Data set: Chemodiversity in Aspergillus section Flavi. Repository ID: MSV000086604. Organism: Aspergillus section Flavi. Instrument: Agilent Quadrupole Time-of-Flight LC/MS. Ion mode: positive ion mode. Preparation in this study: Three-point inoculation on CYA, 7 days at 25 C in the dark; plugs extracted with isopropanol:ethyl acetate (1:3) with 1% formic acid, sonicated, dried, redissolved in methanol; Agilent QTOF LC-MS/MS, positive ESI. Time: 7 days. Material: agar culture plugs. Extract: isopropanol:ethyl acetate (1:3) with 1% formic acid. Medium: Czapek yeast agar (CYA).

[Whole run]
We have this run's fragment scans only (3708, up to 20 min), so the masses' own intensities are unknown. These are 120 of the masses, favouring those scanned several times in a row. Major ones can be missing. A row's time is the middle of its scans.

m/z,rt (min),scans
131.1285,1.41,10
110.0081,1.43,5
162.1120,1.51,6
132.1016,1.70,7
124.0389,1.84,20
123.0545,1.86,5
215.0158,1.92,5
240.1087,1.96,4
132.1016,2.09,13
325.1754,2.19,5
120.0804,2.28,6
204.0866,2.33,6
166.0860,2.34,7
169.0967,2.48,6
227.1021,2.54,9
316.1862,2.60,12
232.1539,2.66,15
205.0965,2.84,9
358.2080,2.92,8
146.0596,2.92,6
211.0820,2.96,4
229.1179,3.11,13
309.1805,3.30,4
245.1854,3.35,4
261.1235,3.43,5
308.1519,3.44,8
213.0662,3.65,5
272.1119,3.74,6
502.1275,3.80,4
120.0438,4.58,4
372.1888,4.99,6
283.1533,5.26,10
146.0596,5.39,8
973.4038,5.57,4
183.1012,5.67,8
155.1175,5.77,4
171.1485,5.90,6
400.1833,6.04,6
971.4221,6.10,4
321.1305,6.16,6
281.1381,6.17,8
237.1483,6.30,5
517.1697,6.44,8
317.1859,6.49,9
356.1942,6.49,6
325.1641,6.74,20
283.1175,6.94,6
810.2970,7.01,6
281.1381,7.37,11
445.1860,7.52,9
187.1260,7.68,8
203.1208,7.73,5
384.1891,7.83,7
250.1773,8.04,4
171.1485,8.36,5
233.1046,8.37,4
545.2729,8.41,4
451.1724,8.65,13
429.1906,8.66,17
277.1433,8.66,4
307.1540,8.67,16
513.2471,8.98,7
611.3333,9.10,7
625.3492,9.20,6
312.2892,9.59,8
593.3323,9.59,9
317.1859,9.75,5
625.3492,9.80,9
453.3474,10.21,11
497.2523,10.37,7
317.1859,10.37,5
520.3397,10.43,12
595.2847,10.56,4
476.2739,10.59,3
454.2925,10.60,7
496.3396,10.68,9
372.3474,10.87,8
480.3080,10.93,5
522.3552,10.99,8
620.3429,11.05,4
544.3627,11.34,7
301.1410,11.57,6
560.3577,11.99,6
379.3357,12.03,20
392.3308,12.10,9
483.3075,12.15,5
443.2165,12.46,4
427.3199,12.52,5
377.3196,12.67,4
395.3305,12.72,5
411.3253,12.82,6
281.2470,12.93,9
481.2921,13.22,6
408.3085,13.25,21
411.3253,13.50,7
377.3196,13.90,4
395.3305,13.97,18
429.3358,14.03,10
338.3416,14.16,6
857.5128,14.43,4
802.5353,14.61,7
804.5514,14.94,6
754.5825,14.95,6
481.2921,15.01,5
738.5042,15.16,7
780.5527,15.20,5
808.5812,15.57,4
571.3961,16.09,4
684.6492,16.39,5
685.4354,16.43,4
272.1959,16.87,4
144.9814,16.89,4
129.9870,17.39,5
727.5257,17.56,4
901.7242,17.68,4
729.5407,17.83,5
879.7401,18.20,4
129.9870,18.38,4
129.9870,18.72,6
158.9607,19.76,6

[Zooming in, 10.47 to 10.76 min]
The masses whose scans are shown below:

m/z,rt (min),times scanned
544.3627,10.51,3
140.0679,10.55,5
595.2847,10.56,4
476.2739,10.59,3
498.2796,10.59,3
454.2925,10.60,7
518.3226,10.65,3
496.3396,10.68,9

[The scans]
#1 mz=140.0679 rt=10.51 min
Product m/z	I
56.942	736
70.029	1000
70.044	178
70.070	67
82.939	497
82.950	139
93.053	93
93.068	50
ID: Best ion formula, uncertain: C5H11NNaO2+. A better scan would help confirm this. Much of the strong signal is not assigned to this ion.

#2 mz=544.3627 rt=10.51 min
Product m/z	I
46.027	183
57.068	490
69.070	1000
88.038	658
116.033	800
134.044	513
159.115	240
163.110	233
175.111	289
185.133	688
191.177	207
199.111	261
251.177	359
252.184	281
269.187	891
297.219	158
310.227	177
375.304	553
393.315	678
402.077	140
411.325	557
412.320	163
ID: Best ion formula, uncertain: C32H50NO6+. (p = 0.80).
Assigned peaks:
412.320 C27H42NO2+
411.325 C28H43O2+
393.315 C28H41O+
375.304 C28H39+
310.227 C22H30O+•
297.219 C21H29O+
199.111 C14H15O+
185.133 C14H17+
175.111 C12H15O+
163.110 C11H15O+
134.044 C4H8NO4+
116.033 C4H6NO3+
69.070 C5H9+

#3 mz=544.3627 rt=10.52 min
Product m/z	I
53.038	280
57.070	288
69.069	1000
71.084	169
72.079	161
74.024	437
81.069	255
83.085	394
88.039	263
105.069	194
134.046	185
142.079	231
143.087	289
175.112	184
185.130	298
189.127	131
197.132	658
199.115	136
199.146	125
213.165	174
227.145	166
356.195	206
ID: Best ion formula, uncertain: C32H50NO6+. A better scan would help confirm this. (p = 0.77).
Assigned peaks:
356.195 C22H28O4+•
197.132 C15H17+
189.127 C13H17O+
175.112 C12H15O+
105.069 C8H9+
88.039 C3H6NO2+
83.085 C6H11+
81.069 C6H9+
74.024 C2H4NO2+
69.069 C5H9+
57.070 C4H9+
53.038 C4H5+

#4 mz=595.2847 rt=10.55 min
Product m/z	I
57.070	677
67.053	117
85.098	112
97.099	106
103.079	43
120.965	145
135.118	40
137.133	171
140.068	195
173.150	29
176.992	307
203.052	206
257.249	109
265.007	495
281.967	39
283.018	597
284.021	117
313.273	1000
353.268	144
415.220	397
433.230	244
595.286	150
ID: Probably LPI 16:0, C25H49O12P, as [M+Na]+. (p = 0.80).
Assigned peaks:
595.286 C25H49NaO12P+ precursor
433.230 C19H39NaO7P+
415.220 C19H37NaO6P+
353.268 C21H37O4+
313.273 C19H37O3+
283.018 C6H13NaO9P+
265.007 C6H11NaO8P+
203.052 C6H12NaO6+
176.992 C3H7NaO5P+
137.133 C10H17+
57.070 C4H9+

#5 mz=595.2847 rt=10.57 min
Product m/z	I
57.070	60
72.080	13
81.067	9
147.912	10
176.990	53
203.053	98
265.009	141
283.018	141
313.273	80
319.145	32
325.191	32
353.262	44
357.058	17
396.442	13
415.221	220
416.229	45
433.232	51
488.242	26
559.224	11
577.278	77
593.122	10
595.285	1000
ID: Probably LPI 16:0, C25H49O12P, as [M+Na]+. (p = 0.80).
Assigned peaks:
595.285 C25H49NaO12P+ precursor
433.232 C19H39NaO7P+
415.221 C19H37NaO6P+
357.058 C11H18O11P+
313.273 C19H37O3+
283.018 C6H13NaO9P+
203.053 C6H12NaO6+
57.070 C4H9+

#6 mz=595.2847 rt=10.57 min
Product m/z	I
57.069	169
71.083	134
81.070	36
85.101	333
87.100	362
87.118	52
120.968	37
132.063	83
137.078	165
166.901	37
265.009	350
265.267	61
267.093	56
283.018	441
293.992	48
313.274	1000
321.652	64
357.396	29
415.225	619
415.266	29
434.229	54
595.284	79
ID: Probably LPI 16:0, C25H49O12P, as [M+Na]+. (p = 0.78).
Assigned peaks:
595.284 C25H49NaO12P+ precursor
313.274 C19H37O3+
283.018 C6H13NaO9P+
87.118 C6H15+
85.101 C6H13+
57.069 C4H9+

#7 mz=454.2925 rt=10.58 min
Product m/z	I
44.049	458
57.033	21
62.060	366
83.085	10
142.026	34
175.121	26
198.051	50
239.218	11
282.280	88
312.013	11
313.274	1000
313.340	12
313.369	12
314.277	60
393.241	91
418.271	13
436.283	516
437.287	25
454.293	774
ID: [M+H]+ of LPE 16:0, C21H44NO7P (rule-based lipid annotation).
Assigned peaks:
454.293 C21H45NO7P+ precursor
436.283 C21H43NO6P+
393.241 C19H38O6P+
313.274 C19H37O3+
282.280 C18H36NO+
198.051 C5H13NO5P+
62.060 C2H8NO+
44.049 C2H6N+

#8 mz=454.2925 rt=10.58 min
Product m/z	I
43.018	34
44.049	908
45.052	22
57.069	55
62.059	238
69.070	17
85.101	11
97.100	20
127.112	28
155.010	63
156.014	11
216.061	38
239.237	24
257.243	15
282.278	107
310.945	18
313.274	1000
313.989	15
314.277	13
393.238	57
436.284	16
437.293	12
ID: [M+H]+ of LPE 16:0, C21H44NO7P (rule-based lipid annotation). The spectrum gives chain length, not branching or attachment site.
Assigned peaks:
393.238 C19H38O6P+
313.274 C19H37O3+
282.278 C18H36NO+
155.010 C3H8O5P+
62.059 C2H8NO+
57.069 C4H9+
44.049 C2H6N+

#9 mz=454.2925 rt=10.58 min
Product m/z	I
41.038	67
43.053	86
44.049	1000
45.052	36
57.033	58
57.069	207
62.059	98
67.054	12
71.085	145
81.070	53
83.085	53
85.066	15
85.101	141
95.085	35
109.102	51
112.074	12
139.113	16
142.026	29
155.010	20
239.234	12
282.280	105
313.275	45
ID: A weak lead: LPE 16:0, C21H44NO7P, [M+H]+. (p = 0.61).
Assigned peaks:
282.280 C18H36NO+
109.102 C8H13+
85.101 C6H13+
83.085 C6H11+
81.070 C6H9+
71.085 C5H11+
62.059 C2H8NO+
57.069 C4H9+
57.033 C3H5O+
44.049 C2H6N+
43.053 C3H7+
41.038 C3H5+

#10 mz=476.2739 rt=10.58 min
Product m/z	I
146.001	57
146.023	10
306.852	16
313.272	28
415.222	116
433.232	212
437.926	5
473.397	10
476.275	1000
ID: Appears at about the same time as scan 7, and together they fit one molecule, C21H44NO7P, as [M+H]+ there and [M+Na]+ here. A weak lead: LPE 16:0, C21H44NO7P, [M+Na]+. (p = 0.59).
Assigned peaks:
476.275 C21H44NNaO7P+ precursor
433.232 C19H39NaO7P+
415.222 C19H37NaO6P+
313.272 C19H37O3+

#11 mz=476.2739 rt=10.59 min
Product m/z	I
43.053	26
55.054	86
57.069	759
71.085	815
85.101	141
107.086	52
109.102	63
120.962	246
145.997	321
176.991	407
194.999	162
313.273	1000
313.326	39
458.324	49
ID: Elutes with scan 7, and the two masses fit one molecule, C21H44NO7P, as [M+H]+ there and [M+Na]+ here. A weak lead: LPE 16:0, C21H44NO7P, [M+Na]+. A better scan would help confirm this. (p = 0.57).
Assigned peaks:
313.273 C19H37O3+
176.991 C3H7NaO5P+
145.997 C2H6NNaO3P+
109.102 C8H13+
85.101 C6H13+
71.085 C5H11+
57.069 C4H9+
55.054 C4H7+

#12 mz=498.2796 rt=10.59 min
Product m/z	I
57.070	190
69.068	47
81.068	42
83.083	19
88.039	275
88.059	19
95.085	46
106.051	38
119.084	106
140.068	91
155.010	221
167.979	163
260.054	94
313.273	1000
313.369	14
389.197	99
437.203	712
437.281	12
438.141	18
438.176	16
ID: A weak lead: LPS 16:0, C22H44NO9P, [M+H]+. (p = 0.51).
Assigned peaks:
313.273 C19H37O3+
155.010 C3H8O5P+
119.084 C9H11+
95.085 C7H11+
88.039 C3H6NO2+
57.070 C4H9+

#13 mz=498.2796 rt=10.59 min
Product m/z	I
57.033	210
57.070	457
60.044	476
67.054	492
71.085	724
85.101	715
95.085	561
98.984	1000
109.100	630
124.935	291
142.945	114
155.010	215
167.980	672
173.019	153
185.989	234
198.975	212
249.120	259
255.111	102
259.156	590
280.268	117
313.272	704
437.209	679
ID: A weak lead: LPS 16:0, C22H44NO9P, [M+H]+. (p = 0.58).
Assigned peaks:
313.272 C19H37O3+
259.156 C16H21NO2+•
155.010 C3H8O5P+
109.100 C8H13+
98.984 H4O4P+
95.085 C7H11+
85.101 C6H13+
71.085 C5H11+
67.054 C5H7+
60.044 C2H6NO+
57.070 C4H9+
57.033 C3H5O+

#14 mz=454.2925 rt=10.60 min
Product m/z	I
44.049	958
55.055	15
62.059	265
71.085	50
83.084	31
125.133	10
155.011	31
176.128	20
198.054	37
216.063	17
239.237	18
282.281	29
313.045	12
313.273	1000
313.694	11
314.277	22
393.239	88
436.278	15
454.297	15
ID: Lipid: LPE 16:0 (C21H44NO7P, [M+H]+).
Assigned peaks:
393.239 C19H38O6P+
313.273 C19H37O3+
71.085 C5H11+
62.059 C2H8NO+
44.049 C2H6N+

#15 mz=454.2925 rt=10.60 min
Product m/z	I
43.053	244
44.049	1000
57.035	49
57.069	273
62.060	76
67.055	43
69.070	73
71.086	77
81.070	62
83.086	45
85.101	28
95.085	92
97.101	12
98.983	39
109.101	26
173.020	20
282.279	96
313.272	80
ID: A weak lead: LPE 16:0, C21H44NO7P, [M+H]+. (p = 0.61).
Assigned peaks:
313.272 C19H37O3+
282.279 C18H36NO+
95.085 C7H11+
83.086 C6H11+
81.070 C6H9+
71.086 C5H11+
69.070 C5H9+
67.055 C5H7+
62.060 C2H8NO+
57.069 C4H9+
44.049 C2H6N+
43.053 C3H7+

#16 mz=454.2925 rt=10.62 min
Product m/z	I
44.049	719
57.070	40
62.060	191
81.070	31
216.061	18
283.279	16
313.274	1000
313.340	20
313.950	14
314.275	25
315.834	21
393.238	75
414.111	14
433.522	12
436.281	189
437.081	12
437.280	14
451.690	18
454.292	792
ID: lysophosphatidylethanolamine; LPE 16:0; C21H44NO7P; [M+H]+.
Assigned peaks:
454.292 C21H45NO7P+ precursor
436.281 C21H43NO6P+
393.238 C19H38O6P+
313.274 C19H37O3+
62.060 C2H8NO+
57.070 C4H9+
44.049 C2H6N+

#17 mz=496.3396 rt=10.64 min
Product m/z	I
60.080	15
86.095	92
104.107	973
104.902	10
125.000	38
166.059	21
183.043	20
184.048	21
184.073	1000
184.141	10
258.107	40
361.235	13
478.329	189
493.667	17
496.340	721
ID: Level 3: LPC 16:0 | C24H50NO7P | [M+H]+. The spectrum gives chain length, not branching or attachment site.
Assigned peaks:
496.340 C24H51NO7P+ precursor
478.329 C24H49NO6P+
184.073 C5H15NO4P+
104.107 C5H14NO+
86.095 C5H12N+

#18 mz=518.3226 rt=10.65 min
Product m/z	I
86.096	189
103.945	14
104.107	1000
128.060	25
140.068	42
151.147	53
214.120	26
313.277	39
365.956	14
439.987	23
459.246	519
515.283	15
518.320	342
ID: Appears at about the same time as scan 17, and together they fit one molecule, C24H50NO7P, as [M+H]+ there and [M+Na]+ here. Probably LPC 16:0, C24H50NO7P, as [M+Na]+. (p = 0.72).
Assigned peaks:
518.320 C24H50NNaO7P+ precursor
459.246 C21H41NaO7P+
151.147 C11H19+
140.068 C5H11NNaO2+
104.107 C5H14NO+
86.096 C5H12N+

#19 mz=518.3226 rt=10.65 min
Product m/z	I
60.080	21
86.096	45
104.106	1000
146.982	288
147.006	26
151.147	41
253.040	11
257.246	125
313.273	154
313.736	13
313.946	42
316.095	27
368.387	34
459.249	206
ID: Comes out with scan 17, and the two masses fit one molecule, C24H50NO7P, as [M+H]+ there and [M+Na]+ here. Lipid LPC 16:0 (C24H50NO7P, [M+Na]+), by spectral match.
Assigned peaks:
459.249 C21H41NaO7P+
313.273 C19H37O3+
146.982 C2H5NaO4P+
104.106 C5H14NO+
86.096 C5H12N+

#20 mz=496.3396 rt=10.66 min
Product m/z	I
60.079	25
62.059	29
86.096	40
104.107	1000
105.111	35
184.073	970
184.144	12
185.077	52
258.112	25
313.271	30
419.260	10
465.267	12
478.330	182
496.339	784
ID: [M+H]+ of LPC 16:0, C24H50NO7P (rule-based lipid annotation). The spectrum gives chain length, not branching or attachment site.
Assigned peaks:
496.339 C24H51NO7P+ precursor
478.330 C24H49NO6P+
184.073 C5H15NO4P+
104.107 C5H14NO+

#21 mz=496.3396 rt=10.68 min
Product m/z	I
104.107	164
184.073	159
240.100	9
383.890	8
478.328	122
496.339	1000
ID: Fragments are those of a lysophosphatidylcholine. Mass fits LPC 16:0, C24H50NO7P, as [M+H]+.
Assigned peaks:
496.339 C24H51NO7P+ precursor
478.328 C24H49NO6P+
184.073 C5H15NO4P+
104.107 C5H14NO+

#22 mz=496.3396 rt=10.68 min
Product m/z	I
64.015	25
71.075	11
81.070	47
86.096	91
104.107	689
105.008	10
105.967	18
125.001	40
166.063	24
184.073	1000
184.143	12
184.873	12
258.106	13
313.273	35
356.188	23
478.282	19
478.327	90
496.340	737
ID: LPC 16:0, C24H50NO7P, [M+H]+; lysophosphatidylcholine by its class-specific fragments.
Assigned peaks:
496.340 C24H51NO7P+ precursor
478.327 C24H49NO6P+
184.073 C5H15NO4P+
104.107 C5H14NO+
86.096 C5H12N+
81.070 C6H9+

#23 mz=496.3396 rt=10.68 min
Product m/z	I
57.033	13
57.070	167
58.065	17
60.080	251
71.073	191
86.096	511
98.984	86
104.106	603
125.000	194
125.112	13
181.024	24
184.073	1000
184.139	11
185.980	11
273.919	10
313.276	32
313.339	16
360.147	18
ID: Level 3: LPC 16:0 | C24H50NO7P | [M+H]+. Branching and the place of the chain on the backbone are not determined.
Assigned peaks:
184.073 C5H15NO4P+
125.000 C2H6O4P+
104.106 C5H14NO+
98.984 H4O4P+
86.096 C5H12N+
60.080 C3H10N+
57.070 C4H9+

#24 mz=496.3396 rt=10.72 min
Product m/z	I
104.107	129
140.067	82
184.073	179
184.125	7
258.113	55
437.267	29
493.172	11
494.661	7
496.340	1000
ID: Ion formula C24H51NO7P+; adduct and structure open. (p = 1.00). Class: Glycerophospholipids.
Assigned peaks:
496.340 C24H51NO7P+ precursor
437.267 C21H42O7P+
184.073 C5H15NO4P+
104.107 C5H14NO+

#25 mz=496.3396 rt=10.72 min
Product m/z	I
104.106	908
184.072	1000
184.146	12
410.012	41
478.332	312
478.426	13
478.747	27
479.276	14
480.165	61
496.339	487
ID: Lipid: LPC 16:0 (C24H50NO7P, [M+H]+). The spectrum gives chain length, not branching or attachment site.
Assigned peaks:
496.339 C24H51NO7P+ precursor
184.072 C5H15NO4P+
104.106 C5H14NO+

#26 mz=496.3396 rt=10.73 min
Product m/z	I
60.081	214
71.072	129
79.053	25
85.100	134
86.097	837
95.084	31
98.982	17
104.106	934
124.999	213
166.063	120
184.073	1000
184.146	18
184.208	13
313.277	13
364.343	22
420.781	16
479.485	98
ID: lysophosphatidylcholine; LPC 16:0; C24H50NO7P; [M+H]+. The spectrum gives chain length, not branching or attachment site.
Assigned peaks:
184.073 C5H15NO4P+
166.063 C5H13NO3P+
124.999 C2H6O4P+
104.106 C5H14NO+
86.097 C5H12N+
85.100 C6H13+
60.081 C3H10N+

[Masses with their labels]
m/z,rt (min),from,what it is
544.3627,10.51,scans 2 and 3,tentatively C32H50NO6+
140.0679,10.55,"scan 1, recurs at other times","tentatively C5H11NNaO2+ (the spectrum may be mixed) (perhaps background, or a peak's tail)"
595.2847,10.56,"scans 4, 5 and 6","likely LPI 16:0, C25H49O12P [M+Na]+"
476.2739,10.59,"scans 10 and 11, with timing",probably [M+Na]+ of the molecule that gives 454.2925 (LPE 16:0)
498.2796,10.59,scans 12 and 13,"tentatively LPS 16:0, C22H44NO9P [M+H]+"
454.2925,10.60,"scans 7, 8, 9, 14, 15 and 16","LPE 16:0, C21H44NO7P [M+H]+"
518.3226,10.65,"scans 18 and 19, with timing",probably [M+Na]+ of the molecule that gives 496.3396 (LPC 16:0)
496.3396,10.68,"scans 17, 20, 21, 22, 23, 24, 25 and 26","LPC 16:0, C24H50NO7P [M+H]+"

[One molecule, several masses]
- At 10.60 min, 2 masses probably come from one molecule, LPE 16:0 (C21H44NO7P): 454.2925 [M+H]+ and 476.2739 [M+Na]+.
- At 10.68 min, 2 masses probably come from one molecule, LPC 16:0 (C24H50NO7P): 496.3396 [M+H]+ and 518.3226 [M+Na]+.